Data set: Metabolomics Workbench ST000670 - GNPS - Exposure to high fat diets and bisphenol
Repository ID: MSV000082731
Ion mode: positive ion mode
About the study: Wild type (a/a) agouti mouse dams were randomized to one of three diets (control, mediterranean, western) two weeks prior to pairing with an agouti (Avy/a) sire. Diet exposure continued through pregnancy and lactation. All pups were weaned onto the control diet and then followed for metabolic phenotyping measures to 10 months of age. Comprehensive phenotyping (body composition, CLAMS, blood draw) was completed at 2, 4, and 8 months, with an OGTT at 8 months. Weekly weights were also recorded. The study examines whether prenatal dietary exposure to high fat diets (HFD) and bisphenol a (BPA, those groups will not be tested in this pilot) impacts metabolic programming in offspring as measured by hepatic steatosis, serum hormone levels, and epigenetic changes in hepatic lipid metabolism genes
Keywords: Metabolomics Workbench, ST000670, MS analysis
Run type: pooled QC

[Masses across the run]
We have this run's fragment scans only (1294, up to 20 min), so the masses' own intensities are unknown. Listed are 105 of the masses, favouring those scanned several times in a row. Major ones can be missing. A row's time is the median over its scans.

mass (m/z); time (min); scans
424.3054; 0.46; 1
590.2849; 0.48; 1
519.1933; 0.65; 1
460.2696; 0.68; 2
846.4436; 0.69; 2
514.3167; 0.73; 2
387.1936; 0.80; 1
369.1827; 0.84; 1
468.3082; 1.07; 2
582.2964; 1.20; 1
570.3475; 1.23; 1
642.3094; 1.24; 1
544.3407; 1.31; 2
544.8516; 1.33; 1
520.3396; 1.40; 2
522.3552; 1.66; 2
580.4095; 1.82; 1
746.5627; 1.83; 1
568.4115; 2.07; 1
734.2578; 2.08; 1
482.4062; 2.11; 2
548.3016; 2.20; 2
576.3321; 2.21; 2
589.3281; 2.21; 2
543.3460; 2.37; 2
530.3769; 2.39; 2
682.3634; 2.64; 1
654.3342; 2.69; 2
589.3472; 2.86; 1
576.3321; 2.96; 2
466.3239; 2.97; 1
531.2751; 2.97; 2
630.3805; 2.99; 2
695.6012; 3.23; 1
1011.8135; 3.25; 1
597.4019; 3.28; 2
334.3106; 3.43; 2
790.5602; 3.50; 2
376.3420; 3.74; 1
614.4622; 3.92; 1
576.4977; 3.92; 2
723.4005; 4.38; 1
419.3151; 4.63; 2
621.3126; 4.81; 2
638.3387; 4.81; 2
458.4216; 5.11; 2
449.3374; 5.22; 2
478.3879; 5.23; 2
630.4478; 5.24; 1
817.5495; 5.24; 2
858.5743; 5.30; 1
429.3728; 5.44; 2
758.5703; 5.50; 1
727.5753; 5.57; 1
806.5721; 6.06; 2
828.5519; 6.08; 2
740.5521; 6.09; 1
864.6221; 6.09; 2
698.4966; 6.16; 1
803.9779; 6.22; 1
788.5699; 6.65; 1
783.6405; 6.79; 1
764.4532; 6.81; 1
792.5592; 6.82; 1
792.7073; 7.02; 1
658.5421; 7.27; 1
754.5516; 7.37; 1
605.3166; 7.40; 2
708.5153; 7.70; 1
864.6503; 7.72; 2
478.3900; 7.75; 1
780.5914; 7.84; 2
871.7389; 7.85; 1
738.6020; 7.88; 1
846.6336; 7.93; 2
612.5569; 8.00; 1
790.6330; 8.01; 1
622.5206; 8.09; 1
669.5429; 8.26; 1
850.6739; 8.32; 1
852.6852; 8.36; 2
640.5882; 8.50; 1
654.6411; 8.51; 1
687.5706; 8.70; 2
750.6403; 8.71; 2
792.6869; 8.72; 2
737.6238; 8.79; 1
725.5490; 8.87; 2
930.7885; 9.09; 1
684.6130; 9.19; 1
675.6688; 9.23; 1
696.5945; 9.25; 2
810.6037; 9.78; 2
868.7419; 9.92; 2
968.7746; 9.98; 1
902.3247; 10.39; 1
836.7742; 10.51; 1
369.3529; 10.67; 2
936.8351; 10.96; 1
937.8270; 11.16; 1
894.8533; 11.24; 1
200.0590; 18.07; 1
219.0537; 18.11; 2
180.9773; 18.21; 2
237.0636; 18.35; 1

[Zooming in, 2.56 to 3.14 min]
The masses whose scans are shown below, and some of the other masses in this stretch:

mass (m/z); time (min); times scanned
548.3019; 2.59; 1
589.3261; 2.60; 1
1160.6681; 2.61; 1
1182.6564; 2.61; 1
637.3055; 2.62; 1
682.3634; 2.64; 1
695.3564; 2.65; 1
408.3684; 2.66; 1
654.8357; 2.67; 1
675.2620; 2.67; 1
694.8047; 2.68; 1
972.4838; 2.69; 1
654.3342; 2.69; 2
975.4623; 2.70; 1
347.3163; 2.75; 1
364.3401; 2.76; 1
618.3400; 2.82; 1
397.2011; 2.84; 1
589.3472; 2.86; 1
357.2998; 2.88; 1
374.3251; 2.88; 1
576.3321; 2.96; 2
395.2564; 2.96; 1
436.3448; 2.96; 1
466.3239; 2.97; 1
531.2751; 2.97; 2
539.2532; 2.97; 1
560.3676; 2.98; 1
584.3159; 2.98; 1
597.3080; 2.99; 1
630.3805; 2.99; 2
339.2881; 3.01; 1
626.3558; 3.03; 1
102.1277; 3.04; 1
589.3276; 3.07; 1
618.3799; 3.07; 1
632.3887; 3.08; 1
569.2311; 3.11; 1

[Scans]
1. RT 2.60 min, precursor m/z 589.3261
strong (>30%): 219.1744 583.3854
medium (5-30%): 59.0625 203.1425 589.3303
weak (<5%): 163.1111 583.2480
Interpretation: Best ion formula, uncertain: C35H45N2O6+. This ion alone may not settle the call. Estimated probability 0.71.
Peak assignments:
- 203.1425 = C14H19O+
- 219.1744 = C15H23O+
- 589.3303 = C35H45N2O6+ precursor

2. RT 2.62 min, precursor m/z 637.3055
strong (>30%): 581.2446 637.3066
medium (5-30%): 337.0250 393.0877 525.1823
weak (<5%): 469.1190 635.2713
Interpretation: Best ion formula, uncertain: C33H51O8P2+. This ion alone may not settle the call. Estimated probability 0.75.
Peak assignments:
- 393.0877 = C15H23O8P2+
- 469.1190 = C21H27O8P2+
- 525.1823 = C25H35O8P2+
- 581.2446 = C29H43O8P2+
- 637.3066 = C33H51O8P2+ precursor

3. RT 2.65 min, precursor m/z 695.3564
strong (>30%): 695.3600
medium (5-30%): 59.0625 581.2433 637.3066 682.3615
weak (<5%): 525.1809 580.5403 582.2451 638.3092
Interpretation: Best ion formula, uncertain: C35H57N2O8P2+. This ion alone may not settle the call.

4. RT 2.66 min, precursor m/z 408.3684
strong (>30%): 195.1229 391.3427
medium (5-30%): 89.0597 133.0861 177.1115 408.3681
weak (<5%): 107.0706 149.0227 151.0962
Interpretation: Tentatively 2-[2-[2-(2-tetradecoxyethoxy)ethoxy]ethoxy]ethanol, CCCCCCCCCCCCCCOCCOCCOCCOCCO or a related isomer (C22H46O5, [M+NH4]+). Estimated probability 0.51.
Peak assignments:
- 151.0962 = C6H15O4+
- 195.1229 = C8H19O5+
- 391.3427 = C22H47O5+
- 408.3681 = C22H50NO5+ precursor

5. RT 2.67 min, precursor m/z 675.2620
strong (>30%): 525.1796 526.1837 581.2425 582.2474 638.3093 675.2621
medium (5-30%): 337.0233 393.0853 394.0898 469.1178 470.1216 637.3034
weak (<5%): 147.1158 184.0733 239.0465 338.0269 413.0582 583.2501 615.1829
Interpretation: Best ion formula, uncertain: C33H50KO8P2+. Estimated probability 0.58.
Possible structures for C33H50O8P2 [M+K]+ (probability):
- CC(C)(C)c1ccc(OP2(=O)OCC3(CO2)COP(=O)(Oc2ccc(C(C)(C)C)cc2C(C)(C)C)OC3)c(C(C)(C)C)c1 (0.35)
- not listed (0.65)

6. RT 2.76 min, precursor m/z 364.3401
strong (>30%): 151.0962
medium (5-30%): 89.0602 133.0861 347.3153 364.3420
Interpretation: [M+NH4]+ of C20H42O4; probably 2-[2-(2-tetradecoxyethoxy)ethoxy]ethanol, CCCCCCCCCCCCCCOCCOCCOCCO or a near isomer. Estimated probability 0.72.
Peak assignments:
- 151.0962 = C6H15O4+
- 347.3153 = C20H43O4+
- 364.3420 = C20H46NO4+ precursor

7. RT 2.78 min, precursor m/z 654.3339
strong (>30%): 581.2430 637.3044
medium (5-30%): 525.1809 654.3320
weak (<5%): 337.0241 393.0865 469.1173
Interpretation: Best ion formula, uncertain: C33H54NO8P2+. Estimated probability 0.51.
Possible structures for C33H50O8P2 [M+NH4]+ (probability):
- CC(C)(C)c1ccc(OP2(=O)OCC3(CO2)COP(=O)(Oc2ccc(C(C)(C)C)cc2C(C)(C)C)OC3)c(C(C)(C)C)c1 (0.38)
- not listed (0.62)
Peak assignments:
- 525.1809 = C25H35O8P2+
- 581.2430 = C29H43O8P2+
- 637.3044 = C33H51O8P2+
- 654.3320 = C33H54NO8P2+ precursor

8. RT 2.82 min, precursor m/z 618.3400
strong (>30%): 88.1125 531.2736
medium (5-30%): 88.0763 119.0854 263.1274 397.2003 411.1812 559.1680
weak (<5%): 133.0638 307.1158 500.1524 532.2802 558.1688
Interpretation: Low-mass fragments fit 119.0854 C9H11+, 88.1125 C5H14N+, 88.0763 C4H10NO+. Candidate ion formulas, none certain: C30H53NO10P+ 0.14. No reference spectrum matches.

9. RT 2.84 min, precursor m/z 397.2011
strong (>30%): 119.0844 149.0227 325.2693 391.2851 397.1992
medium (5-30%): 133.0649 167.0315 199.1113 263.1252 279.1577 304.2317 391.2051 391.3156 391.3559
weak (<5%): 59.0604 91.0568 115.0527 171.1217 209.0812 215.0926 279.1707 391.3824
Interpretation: Likely formula C24H28O5 ([M+H]+, ion C24H29O5+). A better scan would help confirm this. Estimated probability 0.81.
Possible structures for C24H30O6 [M+H-H2O]+ (probability):
- Dimethyldibenzylidene sorbitol, Cc1ccc(C2OC3COC(c4ccc(C)c(C)c4)OC3C(C(O)CO)O2)cc1C (0.17)
- Cc1ccc(C)c(C2OC3COC(c4cc(C)ccc4C)OC3C(C(O)CO)O2)c1 (0.04)
- not listed (0.79)
Peak assignments:
- 119.0844 = C9H11+
- 133.0649 = C9H9O+
- 149.0227 = C8H5O3+
- 199.1113 = C14H15O+
- 279.1577 = C16H23O4+
- 397.1992 = C24H29O5+ precursor

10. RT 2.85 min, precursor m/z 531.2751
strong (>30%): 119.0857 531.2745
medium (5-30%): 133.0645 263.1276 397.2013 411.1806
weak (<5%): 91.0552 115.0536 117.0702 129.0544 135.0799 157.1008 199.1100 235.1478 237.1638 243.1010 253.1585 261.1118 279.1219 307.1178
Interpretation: Low-mass fragments fit 119.0857 C9H11+. Candidate ion formulas, none certain: C33H39O6+ 0.22; C26H44O9P+ 0.18. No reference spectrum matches.

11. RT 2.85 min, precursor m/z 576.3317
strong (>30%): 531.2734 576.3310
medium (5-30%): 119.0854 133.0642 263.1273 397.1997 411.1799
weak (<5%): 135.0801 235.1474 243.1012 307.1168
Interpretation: Neutral losses: C2H7N to 531.2734. Low-mass fragments fit 119.0854 C9H11+. Candidate ion formulas, none certain: C28H51NO9P+ 0.32; C35H46NO6+ 0.10. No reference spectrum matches.

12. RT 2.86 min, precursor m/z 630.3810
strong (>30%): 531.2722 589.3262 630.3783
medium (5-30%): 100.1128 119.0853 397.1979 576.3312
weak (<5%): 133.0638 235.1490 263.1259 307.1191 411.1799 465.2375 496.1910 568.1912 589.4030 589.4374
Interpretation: Low-mass fragments fit 119.0853 C9H11+, 100.1128 C6H14N+. No confident formula. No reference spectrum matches.

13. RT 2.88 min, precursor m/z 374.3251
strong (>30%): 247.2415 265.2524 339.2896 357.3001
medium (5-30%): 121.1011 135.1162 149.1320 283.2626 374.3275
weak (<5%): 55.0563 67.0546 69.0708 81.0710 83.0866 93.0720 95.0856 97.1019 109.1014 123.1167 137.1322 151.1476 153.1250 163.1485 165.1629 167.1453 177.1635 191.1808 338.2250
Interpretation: Lipid MG 18:1 (C21H40O4, [M+NH4]+); chains and positions are not fixed. Estimated probability 0.91.
Peak assignments:
- 121.1011 = C9H13+
- 135.1162 = C10H15+
- 149.1320 = C11H17+
- 247.2415 = C18H31+
- 265.2524 = C18H33O+
- 283.2626 = C18H35O2+
- 339.2896 = C21H39O3+
- 357.3001 = C21H41O4+
- 374.3275 = C21H44NO4+ precursor

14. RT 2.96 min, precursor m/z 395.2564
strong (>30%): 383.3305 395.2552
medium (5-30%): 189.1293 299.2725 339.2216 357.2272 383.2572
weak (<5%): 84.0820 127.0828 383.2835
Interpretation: Elutes with scan 13, and the two masses fit one molecule, C21H40O4, as [M+NH4]+ there and [M+K]+ here. That would make the ion C21H40KO4+.

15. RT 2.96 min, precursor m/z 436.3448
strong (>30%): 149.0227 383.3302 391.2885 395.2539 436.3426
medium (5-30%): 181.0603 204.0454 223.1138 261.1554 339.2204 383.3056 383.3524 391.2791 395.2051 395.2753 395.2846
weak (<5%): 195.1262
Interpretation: Best ion formula, uncertain: C26H46NO4+. A better scan would help confirm this. Some main peaks are unassigned, so the spectrum may be mixed.

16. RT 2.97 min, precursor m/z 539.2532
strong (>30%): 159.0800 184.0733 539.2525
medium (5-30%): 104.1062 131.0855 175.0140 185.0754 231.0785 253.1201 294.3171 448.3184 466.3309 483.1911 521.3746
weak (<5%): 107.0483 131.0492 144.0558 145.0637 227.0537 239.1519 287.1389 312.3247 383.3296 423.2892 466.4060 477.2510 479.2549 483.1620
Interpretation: Neutral losses: C4H8 to 483.1911. Low-mass fragments fit 131.0855 C10H11+, 104.1062 C5H14NO+. No confident formula. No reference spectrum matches.

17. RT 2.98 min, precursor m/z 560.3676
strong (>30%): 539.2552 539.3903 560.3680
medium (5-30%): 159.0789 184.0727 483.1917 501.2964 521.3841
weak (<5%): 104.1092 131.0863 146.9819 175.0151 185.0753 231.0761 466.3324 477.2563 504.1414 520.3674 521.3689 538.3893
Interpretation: Best ion formula, uncertain: C27H56NNaO7P+. A better scan would help confirm this. Some main peaks are unassigned, so the spectrum may be mixed.

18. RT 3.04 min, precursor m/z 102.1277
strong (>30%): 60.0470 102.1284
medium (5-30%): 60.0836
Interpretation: Best ion formula, uncertain: C6H16N+. Some main peaks are unassigned, so the spectrum may be mixed.

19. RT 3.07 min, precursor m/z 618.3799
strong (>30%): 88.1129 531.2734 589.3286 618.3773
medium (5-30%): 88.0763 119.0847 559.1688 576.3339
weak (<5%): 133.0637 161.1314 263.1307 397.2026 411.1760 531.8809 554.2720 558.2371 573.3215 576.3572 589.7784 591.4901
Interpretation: Low-mass fragments fit 88.1129 C5H14N+, 88.0763 C4H10NO+. No confident formula. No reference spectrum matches.

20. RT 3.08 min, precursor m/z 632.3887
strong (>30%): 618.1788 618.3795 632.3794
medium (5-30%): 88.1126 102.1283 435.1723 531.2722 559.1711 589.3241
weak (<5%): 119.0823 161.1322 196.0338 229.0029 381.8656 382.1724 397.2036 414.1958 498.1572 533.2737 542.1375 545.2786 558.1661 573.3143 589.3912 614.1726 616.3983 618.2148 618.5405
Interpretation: Low-mass fragments fit 102.1283 C6H16N+, 88.1126 C5H14N+. No confident formula. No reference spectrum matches.

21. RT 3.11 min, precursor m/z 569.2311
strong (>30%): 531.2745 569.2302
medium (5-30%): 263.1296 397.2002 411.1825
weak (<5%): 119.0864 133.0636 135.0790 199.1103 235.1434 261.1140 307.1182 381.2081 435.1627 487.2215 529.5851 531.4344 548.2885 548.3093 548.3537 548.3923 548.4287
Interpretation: Best ion formula, uncertain: C33H38KO6+. This ion alone may not settle the call. Some main peaks are unassigned, so the spectrum may be mixed.

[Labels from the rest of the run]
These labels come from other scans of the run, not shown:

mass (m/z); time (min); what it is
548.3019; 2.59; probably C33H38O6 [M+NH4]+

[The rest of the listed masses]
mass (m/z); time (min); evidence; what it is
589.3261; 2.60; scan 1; tentatively C35H45N2O6+
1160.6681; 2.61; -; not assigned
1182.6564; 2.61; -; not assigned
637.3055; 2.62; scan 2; tentatively C33H51O8P2+
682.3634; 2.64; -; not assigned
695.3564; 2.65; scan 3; tentatively C35H57N2O8P2+
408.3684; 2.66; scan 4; tentatively 2-[2-[2-(2-tetradecoxyethoxy)ethoxy]ethoxy]ethanol or an isomer, C22H46O5 [M+NH4]+, usually a lab contaminant
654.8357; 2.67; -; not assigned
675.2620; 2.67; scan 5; tentatively C33H50KO8P2+
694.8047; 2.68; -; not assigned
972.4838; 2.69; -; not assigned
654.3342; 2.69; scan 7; tentatively C33H54NO8P2+
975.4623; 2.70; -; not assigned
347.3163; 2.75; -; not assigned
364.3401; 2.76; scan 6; likely 2-[2-(2-tetradecoxyethoxy)ethoxy]ethanol or an isomer, C20H42O4 [M+NH4]+, usually a lab contaminant
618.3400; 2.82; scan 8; not assigned
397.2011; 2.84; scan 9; probably C24H28O5 [M+H]+
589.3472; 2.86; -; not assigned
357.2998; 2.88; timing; probably [M+H]+ of the molecule that gives 374.3251 (MG 18:1)
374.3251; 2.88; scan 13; MG 18:1, C21H40O4 [M+NH4]+
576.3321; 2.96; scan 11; not assigned
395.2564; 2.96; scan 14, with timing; probably [M+K]+ of the molecule that gives 374.3251 (MG 18:1)
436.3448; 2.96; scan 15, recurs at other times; tentatively C26H46NO4+ (the spectrum may be mixed) (perhaps background, or a peak's tail)
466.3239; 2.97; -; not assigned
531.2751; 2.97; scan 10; not assigned
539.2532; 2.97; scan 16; not assigned
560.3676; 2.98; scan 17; tentatively C27H56NNaO7P+ (the spectrum may be mixed)
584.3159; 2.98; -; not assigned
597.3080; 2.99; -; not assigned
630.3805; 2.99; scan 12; not assigned
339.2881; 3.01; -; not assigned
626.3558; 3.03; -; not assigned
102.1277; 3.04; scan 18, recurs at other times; tentatively C6H16N+ (the spectrum may be mixed) (perhaps background, or a peak's tail)
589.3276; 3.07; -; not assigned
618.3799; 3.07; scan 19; not assigned
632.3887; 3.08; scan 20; not assigned
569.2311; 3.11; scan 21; tentatively C33H38KO6+ (the spectrum may be mixed)

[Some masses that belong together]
- At 2.88 min, 3 masses probably come from one molecule, MG 18:1 (C21H40O4): 374.3251 [M+NH4]+, 357.2998 [M+H]+ and 395.2564 [M+K]+.